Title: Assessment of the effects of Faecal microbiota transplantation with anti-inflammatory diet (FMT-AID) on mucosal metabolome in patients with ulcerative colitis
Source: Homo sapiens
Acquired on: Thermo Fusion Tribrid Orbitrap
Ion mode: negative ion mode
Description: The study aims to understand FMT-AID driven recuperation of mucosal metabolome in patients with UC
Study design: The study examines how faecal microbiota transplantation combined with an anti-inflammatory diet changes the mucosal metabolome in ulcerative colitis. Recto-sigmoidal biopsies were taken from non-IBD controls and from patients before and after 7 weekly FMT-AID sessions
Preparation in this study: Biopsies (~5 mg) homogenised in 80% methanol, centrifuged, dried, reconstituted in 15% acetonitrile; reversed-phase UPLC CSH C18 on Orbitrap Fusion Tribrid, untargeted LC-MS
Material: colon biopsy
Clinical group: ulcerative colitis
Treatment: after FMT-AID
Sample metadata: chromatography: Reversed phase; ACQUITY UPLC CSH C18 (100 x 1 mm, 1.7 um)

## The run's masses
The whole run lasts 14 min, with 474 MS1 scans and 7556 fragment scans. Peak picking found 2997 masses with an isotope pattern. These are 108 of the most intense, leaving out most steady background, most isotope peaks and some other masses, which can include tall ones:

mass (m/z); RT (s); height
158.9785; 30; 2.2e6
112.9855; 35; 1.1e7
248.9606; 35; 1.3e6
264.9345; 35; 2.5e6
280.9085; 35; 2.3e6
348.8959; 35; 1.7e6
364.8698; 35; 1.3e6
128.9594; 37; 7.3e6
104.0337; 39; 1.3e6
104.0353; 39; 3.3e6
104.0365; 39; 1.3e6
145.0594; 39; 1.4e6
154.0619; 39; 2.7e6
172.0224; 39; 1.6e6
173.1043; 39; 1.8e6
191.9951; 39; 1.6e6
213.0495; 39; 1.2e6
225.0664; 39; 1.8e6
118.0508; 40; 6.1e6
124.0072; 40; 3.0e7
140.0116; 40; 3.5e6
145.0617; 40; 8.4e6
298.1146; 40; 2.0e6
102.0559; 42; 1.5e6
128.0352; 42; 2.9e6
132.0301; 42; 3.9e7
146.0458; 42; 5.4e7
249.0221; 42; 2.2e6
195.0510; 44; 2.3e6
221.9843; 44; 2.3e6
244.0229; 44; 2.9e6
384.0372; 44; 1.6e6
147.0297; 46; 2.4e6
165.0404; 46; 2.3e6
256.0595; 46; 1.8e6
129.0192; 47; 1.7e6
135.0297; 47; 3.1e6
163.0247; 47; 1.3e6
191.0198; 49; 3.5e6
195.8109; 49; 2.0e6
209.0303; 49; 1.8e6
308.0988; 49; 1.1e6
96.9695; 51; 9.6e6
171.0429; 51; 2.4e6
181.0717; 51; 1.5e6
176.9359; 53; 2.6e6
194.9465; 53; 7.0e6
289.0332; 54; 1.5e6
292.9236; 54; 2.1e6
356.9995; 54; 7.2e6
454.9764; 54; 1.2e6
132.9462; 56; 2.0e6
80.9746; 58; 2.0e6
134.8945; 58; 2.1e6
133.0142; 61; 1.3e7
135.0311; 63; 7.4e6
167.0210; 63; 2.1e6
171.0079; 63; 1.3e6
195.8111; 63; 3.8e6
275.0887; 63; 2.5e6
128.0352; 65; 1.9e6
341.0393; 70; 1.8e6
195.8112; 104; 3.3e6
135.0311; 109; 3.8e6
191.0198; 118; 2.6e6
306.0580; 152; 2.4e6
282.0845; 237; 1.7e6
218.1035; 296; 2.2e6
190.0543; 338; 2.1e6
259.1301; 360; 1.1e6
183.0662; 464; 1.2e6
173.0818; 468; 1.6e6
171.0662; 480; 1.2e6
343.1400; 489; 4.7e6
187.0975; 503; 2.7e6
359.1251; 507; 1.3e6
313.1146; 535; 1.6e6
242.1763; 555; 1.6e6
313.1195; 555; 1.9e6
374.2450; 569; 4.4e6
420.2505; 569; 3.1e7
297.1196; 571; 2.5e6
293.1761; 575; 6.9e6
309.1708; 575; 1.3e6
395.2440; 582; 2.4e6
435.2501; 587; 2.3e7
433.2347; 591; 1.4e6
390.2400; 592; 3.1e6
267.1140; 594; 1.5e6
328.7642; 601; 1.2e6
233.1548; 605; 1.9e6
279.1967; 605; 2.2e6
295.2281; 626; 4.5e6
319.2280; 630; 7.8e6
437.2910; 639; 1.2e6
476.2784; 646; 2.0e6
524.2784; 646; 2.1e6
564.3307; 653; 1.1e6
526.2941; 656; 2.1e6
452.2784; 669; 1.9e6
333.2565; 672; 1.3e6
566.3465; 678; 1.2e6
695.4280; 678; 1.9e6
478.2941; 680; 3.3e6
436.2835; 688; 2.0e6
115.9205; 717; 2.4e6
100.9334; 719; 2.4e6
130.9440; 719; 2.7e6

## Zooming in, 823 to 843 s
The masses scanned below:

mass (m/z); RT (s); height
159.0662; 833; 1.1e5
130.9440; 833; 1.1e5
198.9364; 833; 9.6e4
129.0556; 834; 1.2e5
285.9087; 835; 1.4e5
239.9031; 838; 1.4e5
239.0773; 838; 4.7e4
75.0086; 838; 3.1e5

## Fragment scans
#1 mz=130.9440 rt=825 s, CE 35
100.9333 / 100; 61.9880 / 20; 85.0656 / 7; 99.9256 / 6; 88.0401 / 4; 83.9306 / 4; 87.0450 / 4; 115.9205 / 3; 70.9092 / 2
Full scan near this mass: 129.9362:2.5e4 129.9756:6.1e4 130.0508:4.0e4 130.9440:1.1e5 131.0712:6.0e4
Likely inorganic or metal-containing ion.

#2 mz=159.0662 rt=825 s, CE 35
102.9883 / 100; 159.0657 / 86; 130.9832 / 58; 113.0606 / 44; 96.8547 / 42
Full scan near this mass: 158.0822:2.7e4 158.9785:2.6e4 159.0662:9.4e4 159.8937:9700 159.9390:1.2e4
Best ion formula, uncertain: C7H11O4-. Much of the strong signal is not assigned to this ion.

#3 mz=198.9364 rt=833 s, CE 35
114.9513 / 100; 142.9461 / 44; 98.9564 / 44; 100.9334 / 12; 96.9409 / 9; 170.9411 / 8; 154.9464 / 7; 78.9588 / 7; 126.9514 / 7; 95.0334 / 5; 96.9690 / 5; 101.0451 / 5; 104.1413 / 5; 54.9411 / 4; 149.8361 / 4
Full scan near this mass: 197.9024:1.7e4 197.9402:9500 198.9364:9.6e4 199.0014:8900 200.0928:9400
Likely inorganic or metal-containing ion.

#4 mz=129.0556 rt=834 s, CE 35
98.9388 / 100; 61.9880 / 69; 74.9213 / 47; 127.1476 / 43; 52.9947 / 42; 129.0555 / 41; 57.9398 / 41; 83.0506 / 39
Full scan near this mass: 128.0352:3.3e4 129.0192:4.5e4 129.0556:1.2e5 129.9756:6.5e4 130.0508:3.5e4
Best ion formula, uncertain: C6H9O3-. A better scan would help confirm this. Much of the strong signal is not assigned to this ion.

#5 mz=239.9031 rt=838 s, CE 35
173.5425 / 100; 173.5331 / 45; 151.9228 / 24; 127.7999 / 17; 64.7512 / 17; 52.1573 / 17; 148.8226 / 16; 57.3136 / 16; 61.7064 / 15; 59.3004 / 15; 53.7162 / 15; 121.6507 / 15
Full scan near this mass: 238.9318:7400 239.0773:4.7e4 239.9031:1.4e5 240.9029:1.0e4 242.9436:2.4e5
Likely inorganic or metal-containing ion. A better scan would help confirm this.

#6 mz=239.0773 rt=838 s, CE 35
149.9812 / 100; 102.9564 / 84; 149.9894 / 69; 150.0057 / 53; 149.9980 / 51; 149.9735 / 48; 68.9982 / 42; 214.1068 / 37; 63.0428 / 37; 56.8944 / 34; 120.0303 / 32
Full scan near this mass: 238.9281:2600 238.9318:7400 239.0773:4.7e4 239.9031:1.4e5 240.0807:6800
Best ion formula, uncertain: C8H15O8-. A better scan would help confirm this. Much of the strong signal is not assigned to this ion.

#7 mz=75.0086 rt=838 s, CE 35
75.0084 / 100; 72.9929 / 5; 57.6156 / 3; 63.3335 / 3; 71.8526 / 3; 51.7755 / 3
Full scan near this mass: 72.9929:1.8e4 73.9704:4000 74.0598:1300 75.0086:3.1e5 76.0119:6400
The ion is C2H3O3-. A better scan would help confirm this.

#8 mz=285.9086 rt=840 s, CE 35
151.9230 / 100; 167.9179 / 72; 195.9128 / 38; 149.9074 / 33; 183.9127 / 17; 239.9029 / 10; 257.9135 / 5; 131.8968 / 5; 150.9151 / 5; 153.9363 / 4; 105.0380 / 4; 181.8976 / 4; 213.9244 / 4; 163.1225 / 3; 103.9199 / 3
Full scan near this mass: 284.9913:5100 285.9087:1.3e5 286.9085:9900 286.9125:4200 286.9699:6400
Likely inorganic or metal-containing ion.

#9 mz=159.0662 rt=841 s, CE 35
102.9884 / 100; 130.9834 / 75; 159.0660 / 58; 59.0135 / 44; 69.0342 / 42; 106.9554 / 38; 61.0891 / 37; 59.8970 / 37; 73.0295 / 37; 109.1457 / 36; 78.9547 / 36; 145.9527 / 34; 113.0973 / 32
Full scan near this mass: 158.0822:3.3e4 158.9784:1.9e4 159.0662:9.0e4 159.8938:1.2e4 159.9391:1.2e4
Best ion formula, uncertain: C7H11O4-. A better scan would help confirm this. Much of the strong signal is not assigned to this ion.

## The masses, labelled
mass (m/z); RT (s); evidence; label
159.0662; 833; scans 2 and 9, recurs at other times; tentatively C7H11O4- (the spectrum may be mixed) (perhaps background, or a peak's tail)
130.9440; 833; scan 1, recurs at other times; probably an inorganic or metal-containing ion (perhaps background, or a peak's tail)
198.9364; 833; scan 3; probably an inorganic or metal-containing ion
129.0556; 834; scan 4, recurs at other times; tentatively C6H9O3- (the spectrum may be mixed) (perhaps background, or a peak's tail)
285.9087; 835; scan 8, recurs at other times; probably an inorganic or metal-containing ion (perhaps background, or a peak's tail)
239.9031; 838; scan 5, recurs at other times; probably an inorganic or metal-containing ion (perhaps background, or a peak's tail)
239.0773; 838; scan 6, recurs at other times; tentatively C8H15O8- (the spectrum may be mixed) (perhaps background, or a peak's tail)
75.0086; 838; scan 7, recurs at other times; probably C2H3O3- (perhaps background, or a peak's tail)